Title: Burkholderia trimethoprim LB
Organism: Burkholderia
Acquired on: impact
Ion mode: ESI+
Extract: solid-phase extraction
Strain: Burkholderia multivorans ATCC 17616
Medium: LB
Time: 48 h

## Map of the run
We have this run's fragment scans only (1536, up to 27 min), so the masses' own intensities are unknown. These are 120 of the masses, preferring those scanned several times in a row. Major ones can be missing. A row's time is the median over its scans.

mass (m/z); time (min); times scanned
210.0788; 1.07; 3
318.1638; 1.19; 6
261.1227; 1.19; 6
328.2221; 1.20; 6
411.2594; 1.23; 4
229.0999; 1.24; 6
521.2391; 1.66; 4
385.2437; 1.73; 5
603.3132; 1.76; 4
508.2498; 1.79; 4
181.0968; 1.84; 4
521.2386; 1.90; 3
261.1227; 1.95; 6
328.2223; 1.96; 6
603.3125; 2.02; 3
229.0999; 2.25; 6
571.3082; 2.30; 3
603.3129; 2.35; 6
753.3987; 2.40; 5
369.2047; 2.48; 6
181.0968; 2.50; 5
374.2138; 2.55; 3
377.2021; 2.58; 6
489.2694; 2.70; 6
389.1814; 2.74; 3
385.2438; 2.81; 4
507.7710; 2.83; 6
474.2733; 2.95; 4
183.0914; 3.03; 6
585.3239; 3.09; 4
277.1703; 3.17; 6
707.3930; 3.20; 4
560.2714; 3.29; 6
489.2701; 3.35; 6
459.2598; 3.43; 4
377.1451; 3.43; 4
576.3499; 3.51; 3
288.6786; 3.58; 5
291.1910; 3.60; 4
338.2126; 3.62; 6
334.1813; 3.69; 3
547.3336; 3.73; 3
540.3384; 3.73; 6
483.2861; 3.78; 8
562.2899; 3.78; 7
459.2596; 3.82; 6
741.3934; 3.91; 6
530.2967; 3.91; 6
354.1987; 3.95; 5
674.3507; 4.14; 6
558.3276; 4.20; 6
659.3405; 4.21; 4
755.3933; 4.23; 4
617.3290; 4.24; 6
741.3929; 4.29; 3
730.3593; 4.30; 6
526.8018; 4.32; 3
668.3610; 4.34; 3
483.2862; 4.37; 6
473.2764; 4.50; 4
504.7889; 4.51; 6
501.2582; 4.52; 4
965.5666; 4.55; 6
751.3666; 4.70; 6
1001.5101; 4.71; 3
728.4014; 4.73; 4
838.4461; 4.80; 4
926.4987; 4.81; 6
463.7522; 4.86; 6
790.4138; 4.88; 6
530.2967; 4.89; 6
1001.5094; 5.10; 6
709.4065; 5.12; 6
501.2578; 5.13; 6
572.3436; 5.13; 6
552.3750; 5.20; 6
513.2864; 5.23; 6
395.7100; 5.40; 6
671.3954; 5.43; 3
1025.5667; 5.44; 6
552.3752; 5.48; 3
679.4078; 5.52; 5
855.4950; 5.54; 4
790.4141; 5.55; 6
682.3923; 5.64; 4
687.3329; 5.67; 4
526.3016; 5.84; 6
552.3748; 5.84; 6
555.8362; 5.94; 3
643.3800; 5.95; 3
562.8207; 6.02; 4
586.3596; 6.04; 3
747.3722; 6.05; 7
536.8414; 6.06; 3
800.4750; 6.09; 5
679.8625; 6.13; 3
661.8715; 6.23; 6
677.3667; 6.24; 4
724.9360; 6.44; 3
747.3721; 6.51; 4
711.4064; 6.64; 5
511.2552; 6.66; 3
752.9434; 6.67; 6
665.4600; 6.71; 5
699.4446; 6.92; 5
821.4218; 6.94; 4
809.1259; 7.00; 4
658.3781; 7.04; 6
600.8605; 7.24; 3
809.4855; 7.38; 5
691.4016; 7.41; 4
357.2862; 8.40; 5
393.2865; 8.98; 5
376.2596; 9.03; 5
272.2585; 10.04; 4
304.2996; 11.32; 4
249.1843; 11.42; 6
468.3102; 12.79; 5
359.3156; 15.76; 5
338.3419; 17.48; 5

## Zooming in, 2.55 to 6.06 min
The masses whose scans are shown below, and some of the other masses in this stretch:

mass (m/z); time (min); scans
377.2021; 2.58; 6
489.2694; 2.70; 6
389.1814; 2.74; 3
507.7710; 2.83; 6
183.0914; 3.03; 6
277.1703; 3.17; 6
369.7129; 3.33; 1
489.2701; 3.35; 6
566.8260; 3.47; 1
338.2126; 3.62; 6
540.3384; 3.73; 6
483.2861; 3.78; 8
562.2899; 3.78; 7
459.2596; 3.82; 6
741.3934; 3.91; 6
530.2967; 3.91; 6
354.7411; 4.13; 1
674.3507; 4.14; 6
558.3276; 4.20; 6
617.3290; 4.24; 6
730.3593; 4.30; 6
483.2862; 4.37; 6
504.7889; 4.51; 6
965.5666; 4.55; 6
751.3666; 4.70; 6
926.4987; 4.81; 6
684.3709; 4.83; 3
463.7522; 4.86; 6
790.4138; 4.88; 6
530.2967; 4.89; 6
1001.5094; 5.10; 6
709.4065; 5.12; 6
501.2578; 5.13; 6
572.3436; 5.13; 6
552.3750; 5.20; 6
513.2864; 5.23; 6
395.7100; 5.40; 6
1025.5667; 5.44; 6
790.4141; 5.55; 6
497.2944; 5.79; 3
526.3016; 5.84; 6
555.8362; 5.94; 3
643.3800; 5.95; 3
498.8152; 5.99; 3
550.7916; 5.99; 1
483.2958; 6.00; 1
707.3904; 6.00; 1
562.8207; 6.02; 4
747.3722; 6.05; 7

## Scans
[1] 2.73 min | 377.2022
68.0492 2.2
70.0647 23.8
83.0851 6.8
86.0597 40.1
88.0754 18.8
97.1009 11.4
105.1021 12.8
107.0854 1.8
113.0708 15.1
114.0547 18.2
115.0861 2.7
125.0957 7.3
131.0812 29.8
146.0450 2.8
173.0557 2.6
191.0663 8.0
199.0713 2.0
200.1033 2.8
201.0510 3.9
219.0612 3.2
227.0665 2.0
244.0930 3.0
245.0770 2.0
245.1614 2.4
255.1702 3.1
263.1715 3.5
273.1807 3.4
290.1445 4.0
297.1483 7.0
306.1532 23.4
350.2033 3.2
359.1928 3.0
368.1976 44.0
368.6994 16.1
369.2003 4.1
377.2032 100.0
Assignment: Fragments with one fitting formula: 115.0861 C5H11N2O+, 114.0547 C5H8NO2+, 113.0708 C5H9N2O+, 105.1021 C4H13N2O+, 97.1009 C7H13+, 88.0754 C4H10NO+, 86.0597 C4H8NO+, 83.0851 C6H11+, 70.0647 C4H8N+, 68.0492 C4H6N+. No confident formula. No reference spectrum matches.

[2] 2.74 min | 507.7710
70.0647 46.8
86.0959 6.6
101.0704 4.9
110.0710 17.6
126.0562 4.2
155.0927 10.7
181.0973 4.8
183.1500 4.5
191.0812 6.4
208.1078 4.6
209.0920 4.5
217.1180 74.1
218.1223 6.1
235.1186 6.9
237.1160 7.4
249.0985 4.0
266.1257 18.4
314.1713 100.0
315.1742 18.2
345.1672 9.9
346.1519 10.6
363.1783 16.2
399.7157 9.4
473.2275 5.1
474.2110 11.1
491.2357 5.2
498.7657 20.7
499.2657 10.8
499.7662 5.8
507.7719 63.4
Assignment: Fragments with one fitting formula: 86.0959 C5H12N+, 70.0647 C4H8N+. No confident formula. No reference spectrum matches.

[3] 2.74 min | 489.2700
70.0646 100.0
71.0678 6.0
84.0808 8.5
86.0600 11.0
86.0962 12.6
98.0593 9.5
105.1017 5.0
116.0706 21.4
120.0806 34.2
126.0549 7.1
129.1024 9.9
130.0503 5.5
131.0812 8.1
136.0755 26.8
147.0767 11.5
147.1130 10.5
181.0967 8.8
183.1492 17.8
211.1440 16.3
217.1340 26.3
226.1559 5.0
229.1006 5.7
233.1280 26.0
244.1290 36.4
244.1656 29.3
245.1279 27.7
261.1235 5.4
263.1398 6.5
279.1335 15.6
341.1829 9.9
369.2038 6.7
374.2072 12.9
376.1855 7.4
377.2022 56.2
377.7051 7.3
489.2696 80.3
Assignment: Best ion formula, uncertain: C25H37N4O6+. The call may need more than this one scan.
Peak formulas, by exact mass: m/z 70.0646 C4H8N+; m/z 84.0808 C5H10N+; m/z 86.0600 C4H8NO+; m/z 86.0962 C5H12N+; m/z 98.0593 C5H8NO+; m/z 105.1017 C4H13N2O+; m/z 116.0706 C5H10NO2+; m/z 126.0549 C6H8NO2+; m/z 129.1024 C6H13N2O+; m/z 130.0503 C5H8NO3+; m/z 131.0812 C5H11N2O2+; m/z 136.0755 C8H10NO+; m/z 147.0767 C5H11N2O3+; m/z 147.1130 C6H15N2O2+; m/z 181.0967 C9H13N2O2+; m/z 217.1340 C13H17N2O+; m/z 226.1559 C11H20N3O2+; m/z 229.1006 C18H13+; m/z 233.1280 C13H17N2O2+; m/z 244.1290 C10H18N3O4+; m/z 244.1656 C11H22N3O3+; m/z 245.1279 C14H17N2O2+; m/z 261.1235 C14H17N2O3+; m/z 263.1398 C14H19N2O3+; m/z 279.1335 C14H19N2O4+; m/z 341.1829 C15H25N4O5+; m/z 374.2072 C20H28N3O4+; m/z 376.1855 C19H26N3O5+; m/z 489.2696 precursor

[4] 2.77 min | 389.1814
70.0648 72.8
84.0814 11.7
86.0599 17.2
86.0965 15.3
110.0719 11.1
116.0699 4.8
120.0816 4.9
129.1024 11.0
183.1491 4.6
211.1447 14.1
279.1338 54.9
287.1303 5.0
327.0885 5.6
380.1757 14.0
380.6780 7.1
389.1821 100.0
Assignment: Fragments with one fitting formula: 116.0699 C5H10NO2+, 86.0965 C5H12N+, 86.0599 C4H8NO+, 84.0814 C5H10N+, 70.0648 C4H8N+. Ranked ion formulas (unconfirmed): C19H25N4O5+, score 0.28. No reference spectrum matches.

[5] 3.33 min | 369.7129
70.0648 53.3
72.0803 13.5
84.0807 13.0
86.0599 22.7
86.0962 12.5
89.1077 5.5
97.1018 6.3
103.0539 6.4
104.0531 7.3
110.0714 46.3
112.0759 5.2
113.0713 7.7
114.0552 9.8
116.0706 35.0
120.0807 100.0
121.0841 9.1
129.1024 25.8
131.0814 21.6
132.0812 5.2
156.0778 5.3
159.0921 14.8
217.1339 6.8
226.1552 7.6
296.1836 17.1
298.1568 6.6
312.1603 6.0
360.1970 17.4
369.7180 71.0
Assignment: Fragments with one fitting formula: 132.0812 C9H10N+, 116.0706 C5H10NO2+, 114.0552 C5H8NO2+, 113.0713 C5H9N2O+, 103.0539 C8H7+, 97.1018 C7H13+, 89.1077 C4H13N2+, 86.0962 C5H12N+, 86.0599 C4H8NO+, 84.0807 C5H10N+, 72.0803 C4H10N+, 70.0648 C4H8N+. No confident formula. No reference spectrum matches.

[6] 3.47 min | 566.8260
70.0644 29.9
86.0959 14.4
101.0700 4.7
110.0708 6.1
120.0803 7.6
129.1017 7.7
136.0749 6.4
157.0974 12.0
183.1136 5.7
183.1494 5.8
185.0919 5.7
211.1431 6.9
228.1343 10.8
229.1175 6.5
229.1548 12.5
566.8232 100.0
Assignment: Fragments with one fitting formula: 101.0700 C4H9N2O+, 86.0959 C5H12N+, 70.0644 C4H8N+. No confident formula. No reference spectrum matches.

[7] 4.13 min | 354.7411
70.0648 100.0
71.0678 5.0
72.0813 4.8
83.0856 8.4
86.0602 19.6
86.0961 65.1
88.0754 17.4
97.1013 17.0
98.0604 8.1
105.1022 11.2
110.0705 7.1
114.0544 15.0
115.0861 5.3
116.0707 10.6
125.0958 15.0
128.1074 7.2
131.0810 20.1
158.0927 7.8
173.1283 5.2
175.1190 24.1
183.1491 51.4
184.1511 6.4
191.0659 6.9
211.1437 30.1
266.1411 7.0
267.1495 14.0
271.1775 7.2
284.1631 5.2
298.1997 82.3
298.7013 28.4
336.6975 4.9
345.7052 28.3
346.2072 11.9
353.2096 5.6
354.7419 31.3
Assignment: Fragments with one fitting formula: 131.0810 C5H11N2O2+, 128.1074 C7H14NO+, 116.0707 C5H10NO2+, 115.0861 C5H11N2O+, 114.0544 C5H8NO2+, 105.1022 C4H13N2O+, 97.1013 C7H13+, 88.0754 C4H10NO+, 86.0961 C5H12N+, 86.0602 C4H8NO+, 83.0856 C6H11+, 70.0648 C4H8N+. No confident formula. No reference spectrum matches.

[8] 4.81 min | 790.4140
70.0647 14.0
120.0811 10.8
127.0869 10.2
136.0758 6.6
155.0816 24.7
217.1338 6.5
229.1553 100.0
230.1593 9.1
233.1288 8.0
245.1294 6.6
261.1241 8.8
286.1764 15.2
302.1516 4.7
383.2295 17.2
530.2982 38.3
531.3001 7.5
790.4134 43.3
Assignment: Tentatively CCC(C)C(NC(=O)C1CCCN1C(=O)CNC(=O)C1CCCN1C(=O)C(Cc1ccccc1)NC(=O)C1CCCN1C(=O)C(N)Cc1ccc(O)cc1)C(=O)O or a related isomer (C41H55N7O9, [M+H]+).
Peak formulas, by exact mass: m/z 70.0647 C4H8N+; m/z 127.0869 C6H11N2O+; m/z 136.0758 C8H10NO+; m/z 155.0816 C7H11N2O2+; m/z 217.1338 C13H17N2O+; m/z 229.1553 C11H21N2O3+; m/z 233.1288 C13H17N2O2+; m/z 245.1294 C14H17N2O2+; m/z 261.1241 C14H17N2O3+; m/z 790.4134 precursor
Chance of each structure for C41H55N7O9 [M+H]+: CCC(C)C(NC(=O)C1CCCN1C(=O)CNC(=O)C1CCCN1C(=O)C(Cc1ccccc1)NC(=O)C1CCCN1C(=O)C(N)Cc1ccc(O)cc1)C(=O)O: 37%; CC(C)CC(NC(=O)C1CCCN1C(=O)CNC(=O)C1CCCN1C(=O)C(Cc1ccccc1)NC(=O)C1CCCN1C(=O)C(N)Cc1ccc(O)cc1)C(=O)O (in silico): 4%; none of these: 59%

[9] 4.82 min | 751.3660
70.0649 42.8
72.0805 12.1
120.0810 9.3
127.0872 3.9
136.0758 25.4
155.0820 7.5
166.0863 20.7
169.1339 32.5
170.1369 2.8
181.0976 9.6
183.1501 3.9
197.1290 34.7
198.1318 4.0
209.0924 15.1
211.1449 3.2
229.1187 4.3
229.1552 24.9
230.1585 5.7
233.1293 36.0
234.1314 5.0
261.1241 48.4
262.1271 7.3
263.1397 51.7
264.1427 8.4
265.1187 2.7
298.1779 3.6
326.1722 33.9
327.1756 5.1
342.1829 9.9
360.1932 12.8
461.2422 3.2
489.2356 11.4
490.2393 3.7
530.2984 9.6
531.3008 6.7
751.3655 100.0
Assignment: [M+H]+ of C38H50N6O10; probably CC(C)C(NC(=O)C1CCCN1C(=O)C(N)Cc1ccc(O)cc1)C(=O)NC(CCC(=O)O)C(=O)N1CCCC1C(=O)NC(Cc1ccccc1)C(=O)O or a near isomer.
Peak formulas, by exact mass: m/z 70.0649 C4H8N+; m/z 72.0805 C4H10N+; m/z 127.0872 C6H11N2O+; m/z 136.0758 C8H10NO+; m/z 155.0820 C7H11N2O2+; m/z 166.0863 C9H12NO2+; m/z 169.1339 C9H17N2O+; m/z 181.0976 C9H13N2O2+; m/z 197.1290 C10H17N2O2+; m/z 209.0924 C10H13N2O3+; m/z 229.1552 C11H21N2O3+; m/z 233.1293 C13H17N2O2+; m/z 261.1241 C14H17N2O3+; m/z 263.1397 C14H19N2O3+; m/z 751.3655 precursor

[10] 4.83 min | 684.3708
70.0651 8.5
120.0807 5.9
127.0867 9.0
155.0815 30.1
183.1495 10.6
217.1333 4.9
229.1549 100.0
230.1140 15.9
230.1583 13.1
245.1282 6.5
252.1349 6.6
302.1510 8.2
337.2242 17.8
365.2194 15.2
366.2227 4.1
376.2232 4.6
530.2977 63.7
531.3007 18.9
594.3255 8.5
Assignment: Ion C34H50N7O8+, likely [M+H]+ of C34H49N7O8; structure open. Class: Polypeptides.
Peak formulas, by exact mass: m/z 70.0651 C4H8N+; m/z 127.0867 C6H11N2O+; m/z 155.0815 C7H11N2O2+; m/z 217.1333 C13H17N2O+; m/z 229.1549 C11H21N2O3+; m/z 245.1282 C14H17N2O2+; m/z 252.1349 C12H18N3O3+

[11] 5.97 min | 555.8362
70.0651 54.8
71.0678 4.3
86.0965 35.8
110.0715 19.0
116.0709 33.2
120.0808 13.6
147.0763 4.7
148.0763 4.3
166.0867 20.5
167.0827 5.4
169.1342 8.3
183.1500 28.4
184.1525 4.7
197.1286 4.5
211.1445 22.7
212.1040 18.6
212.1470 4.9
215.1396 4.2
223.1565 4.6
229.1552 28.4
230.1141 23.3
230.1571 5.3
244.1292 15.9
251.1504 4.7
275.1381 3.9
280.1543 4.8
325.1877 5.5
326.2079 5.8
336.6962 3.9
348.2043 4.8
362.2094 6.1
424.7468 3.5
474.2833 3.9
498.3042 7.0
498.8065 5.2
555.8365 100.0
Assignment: Fragments with one fitting formula: 169.1342 C9H17N2O+, 116.0709 C5H10NO2+, 86.0965 C5H12N+, 70.0651 C4H8N+. No confident formula. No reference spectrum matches.

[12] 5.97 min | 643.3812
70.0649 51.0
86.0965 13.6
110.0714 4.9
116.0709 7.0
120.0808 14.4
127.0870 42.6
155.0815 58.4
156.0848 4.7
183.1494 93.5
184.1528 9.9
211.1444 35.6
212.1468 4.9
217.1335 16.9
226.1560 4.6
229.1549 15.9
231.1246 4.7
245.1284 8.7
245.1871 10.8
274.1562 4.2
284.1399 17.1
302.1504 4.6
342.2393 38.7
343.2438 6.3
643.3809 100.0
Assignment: Ion C33H51N6O7+, likely [M+H]+ of C33H50N6O7; structure open.
Peak formulas, by exact mass: m/z 70.0649 C4H8N+; m/z 86.0965 C5H12N+; m/z 110.0714 C5H8N3+; m/z 116.0709 C5H10NO2+; m/z 127.0870 C6H11N2O+; m/z 155.0815 C7H11N2O2+; m/z 217.1335 C13H17N2O+; m/z 229.1549 C11H21N2O3+; m/z 231.1246 C12H15N4O+; m/z 245.1284 C14H17N2O2+; m/z 245.1871 C12H25N2O3+; m/z 284.1399 C16H18N3O2+; m/z 302.1504 C16H20N3O3+; m/z 342.2393 C17H32N3O4+; m/z 643.3809 precursor
Chance of each structure for C33H50N6O7 [M+H]+: CCC(C)C(NC(=O)C(NC(=O)C1CCCN1C(=O)C(Cc1ccccc1)NC(=O)C1CCCN1C(=O)CN)C(C)CC)C(=O)O: 20%; CCC(C)C(NC(=O)C1CCCN1C(=O)C(Cc1ccccc1)NC(=O)C1CCCN1C(=O)CN)C(=O)NC(CC(C)C)C(=O)O: 8%; none of these: 72%

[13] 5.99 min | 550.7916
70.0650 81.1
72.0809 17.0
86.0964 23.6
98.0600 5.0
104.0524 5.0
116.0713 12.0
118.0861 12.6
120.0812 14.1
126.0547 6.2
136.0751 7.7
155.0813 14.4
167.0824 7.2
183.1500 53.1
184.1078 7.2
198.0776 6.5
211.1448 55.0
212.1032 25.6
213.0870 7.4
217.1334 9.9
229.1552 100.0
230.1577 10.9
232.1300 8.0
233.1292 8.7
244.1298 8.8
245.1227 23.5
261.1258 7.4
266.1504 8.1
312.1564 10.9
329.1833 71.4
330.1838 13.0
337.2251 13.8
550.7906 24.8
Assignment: Fragments with one fitting formula: 118.0861 C5H12NO2+, 116.0713 C5H10NO2+, 86.0964 C5H12N+, 72.0809 C4H10N+, 70.0650 C4H8N+. No confident formula. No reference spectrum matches.

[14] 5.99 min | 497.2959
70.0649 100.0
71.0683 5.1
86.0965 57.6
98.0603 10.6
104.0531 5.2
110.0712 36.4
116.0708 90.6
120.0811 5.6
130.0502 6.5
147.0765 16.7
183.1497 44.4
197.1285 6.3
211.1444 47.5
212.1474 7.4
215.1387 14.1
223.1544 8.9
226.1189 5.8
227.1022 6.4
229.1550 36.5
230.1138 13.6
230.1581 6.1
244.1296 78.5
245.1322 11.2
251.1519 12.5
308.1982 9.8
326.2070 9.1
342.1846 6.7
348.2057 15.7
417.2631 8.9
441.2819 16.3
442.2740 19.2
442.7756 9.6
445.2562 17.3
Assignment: Best ion formula, uncertain: C24H41N4O7+.
Peak formulas, by exact mass: m/z 70.0649 C4H8N+; m/z 86.0965 C5H12N+; m/z 98.0603 C5H8NO+; m/z 110.0712 C5H8N3+; m/z 116.0708 C5H10NO2+; m/z 130.0502 C5H8NO3+; m/z 147.0765 C5H11N2O3+; m/z 197.1285 C10H17N2O2+; m/z 215.1387 C10H19N2O3+; m/z 226.1189 C10H16N3O3+; m/z 227.1022 C10H15N2O4+; m/z 229.1550 C11H21N2O3+; m/z 230.1138 C9H16N3O4+; m/z 244.1296 C10H18N3O4+; m/z 326.2070 C16H28N3O4+; m/z 348.2057 C22H26N3O+; m/z 445.2562 C24H35N3O5+•

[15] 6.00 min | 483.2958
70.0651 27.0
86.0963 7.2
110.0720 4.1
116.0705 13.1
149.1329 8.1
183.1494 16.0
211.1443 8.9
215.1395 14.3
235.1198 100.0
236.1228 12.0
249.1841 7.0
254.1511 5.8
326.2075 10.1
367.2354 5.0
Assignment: Fragments with one fitting formula: 149.1329 C11H17+, 116.0705 C5H10NO2+, 86.0963 C5H12N+, 70.0651 C4H8N+. No confident formula. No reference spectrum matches.

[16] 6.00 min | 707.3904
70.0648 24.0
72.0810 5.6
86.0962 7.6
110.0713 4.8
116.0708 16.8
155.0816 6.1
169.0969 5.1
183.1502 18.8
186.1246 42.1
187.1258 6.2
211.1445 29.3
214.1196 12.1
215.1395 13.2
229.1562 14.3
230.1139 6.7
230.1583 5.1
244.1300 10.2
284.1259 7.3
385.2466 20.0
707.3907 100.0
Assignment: Fragments with one fitting formula: 116.0708 C5H10NO2+, 86.0962 C5H12N+, 72.0810 C4H10N+, 70.0648 C4H8N+. No confident formula. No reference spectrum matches.

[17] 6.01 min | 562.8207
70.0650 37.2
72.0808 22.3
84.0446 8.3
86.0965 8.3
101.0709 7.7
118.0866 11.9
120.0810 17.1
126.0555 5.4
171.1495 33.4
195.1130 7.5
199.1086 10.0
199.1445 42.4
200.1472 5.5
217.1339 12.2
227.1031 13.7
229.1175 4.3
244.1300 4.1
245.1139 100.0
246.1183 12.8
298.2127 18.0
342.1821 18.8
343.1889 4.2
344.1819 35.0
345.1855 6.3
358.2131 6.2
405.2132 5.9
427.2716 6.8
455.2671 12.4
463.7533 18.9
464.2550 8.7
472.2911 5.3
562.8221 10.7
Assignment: Fragments with one fitting formula: 126.0555 C6H8NO2+, 118.0866 C5H12NO2+, 101.0709 C4H9N2O+, 86.0965 C5H12N+, 84.0446 C4H6NO+, 72.0808 C4H10N+, 70.0650 C4H8N+. No confident formula. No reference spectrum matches.

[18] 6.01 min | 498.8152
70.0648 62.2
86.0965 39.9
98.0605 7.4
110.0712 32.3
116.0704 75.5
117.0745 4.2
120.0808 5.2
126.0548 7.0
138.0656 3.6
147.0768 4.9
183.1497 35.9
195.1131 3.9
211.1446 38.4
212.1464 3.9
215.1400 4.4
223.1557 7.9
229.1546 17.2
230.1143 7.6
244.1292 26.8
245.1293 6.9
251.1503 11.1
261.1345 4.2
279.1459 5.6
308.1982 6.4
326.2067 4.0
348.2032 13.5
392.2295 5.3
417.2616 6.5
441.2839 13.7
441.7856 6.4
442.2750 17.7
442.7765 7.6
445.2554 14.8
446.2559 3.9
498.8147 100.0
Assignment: Fragments with one fitting formula: 116.0704 C5H10NO2+, 86.0965 C5H12N+, 70.0648 C4H8N+. No confident formula. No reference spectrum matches.

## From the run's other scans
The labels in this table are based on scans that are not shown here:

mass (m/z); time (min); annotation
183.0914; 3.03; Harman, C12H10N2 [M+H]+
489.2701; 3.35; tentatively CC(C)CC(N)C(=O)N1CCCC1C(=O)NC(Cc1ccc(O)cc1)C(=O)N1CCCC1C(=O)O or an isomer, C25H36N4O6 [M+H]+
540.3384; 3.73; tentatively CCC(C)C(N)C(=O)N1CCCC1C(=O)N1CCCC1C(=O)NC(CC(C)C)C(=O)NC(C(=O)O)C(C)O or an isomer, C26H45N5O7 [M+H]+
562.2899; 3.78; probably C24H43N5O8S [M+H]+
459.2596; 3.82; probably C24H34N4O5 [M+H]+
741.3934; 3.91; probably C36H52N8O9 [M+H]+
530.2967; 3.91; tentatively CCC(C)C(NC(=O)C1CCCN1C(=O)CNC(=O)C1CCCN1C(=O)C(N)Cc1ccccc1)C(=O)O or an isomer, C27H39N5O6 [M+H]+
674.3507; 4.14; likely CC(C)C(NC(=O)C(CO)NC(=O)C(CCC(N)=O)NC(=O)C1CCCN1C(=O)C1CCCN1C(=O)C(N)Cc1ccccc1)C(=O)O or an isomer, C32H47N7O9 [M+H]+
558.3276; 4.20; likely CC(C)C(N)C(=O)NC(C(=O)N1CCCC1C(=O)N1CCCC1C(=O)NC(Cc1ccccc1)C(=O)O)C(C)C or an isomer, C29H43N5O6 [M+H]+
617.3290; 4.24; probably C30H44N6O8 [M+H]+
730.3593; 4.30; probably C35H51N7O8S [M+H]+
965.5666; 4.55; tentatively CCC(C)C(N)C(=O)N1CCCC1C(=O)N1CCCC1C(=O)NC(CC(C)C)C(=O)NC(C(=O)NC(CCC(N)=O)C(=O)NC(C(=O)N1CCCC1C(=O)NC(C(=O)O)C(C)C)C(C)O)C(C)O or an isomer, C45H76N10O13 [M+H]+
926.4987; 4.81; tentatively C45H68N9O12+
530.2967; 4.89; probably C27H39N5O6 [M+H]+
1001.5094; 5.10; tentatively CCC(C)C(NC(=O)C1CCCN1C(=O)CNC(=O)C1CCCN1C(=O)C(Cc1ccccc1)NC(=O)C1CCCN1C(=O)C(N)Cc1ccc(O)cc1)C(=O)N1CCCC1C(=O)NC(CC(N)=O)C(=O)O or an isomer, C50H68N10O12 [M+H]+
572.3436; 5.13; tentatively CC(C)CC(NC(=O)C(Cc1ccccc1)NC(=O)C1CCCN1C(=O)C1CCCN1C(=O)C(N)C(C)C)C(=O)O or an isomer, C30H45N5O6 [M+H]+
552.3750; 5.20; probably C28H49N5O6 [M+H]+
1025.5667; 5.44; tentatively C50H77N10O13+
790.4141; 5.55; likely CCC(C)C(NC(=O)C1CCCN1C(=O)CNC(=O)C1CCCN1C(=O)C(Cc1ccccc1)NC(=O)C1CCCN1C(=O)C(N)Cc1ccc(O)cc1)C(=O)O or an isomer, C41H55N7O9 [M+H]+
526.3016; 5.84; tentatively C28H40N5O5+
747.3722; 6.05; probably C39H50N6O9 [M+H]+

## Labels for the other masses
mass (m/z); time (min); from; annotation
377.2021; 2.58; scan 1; unknown
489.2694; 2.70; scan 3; tentatively C25H37N4O6+
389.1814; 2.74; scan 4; unknown
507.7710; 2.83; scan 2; unknown
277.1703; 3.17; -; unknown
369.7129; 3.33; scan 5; unknown
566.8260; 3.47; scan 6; unknown
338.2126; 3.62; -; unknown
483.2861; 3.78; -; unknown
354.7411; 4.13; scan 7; unknown
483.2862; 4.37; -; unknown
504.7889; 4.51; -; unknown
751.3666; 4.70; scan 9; likely CC(C)C(NC(=O)C1CCCN1C(=O)C(N)Cc1ccc(O)cc1)C(=O)NC(CCC(=O)O)C(=O)N1CCCC1C(=O)NC(Cc1ccccc1)C(=O)O or an isomer, C38H50N6O10 [M+H]+
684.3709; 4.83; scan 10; probably C34H49N7O8 [M+H]+
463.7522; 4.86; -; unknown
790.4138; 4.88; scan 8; tentatively CCC(C)C(NC(=O)C1CCCN1C(=O)CNC(=O)C1CCCN1C(=O)C(Cc1ccccc1)NC(=O)C1CCCN1C(=O)C(N)Cc1ccc(O)cc1)C(=O)O or an isomer, C41H55N7O9 [M+H]+
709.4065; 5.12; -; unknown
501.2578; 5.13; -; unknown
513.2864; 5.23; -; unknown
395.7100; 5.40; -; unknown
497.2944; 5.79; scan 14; tentatively C24H41N4O7+
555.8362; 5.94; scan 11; unknown
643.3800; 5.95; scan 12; probably C33H50N6O7 [M+H]+
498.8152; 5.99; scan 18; unknown
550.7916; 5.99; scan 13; unknown
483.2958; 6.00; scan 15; unknown
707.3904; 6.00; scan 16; unknown
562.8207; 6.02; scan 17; unknown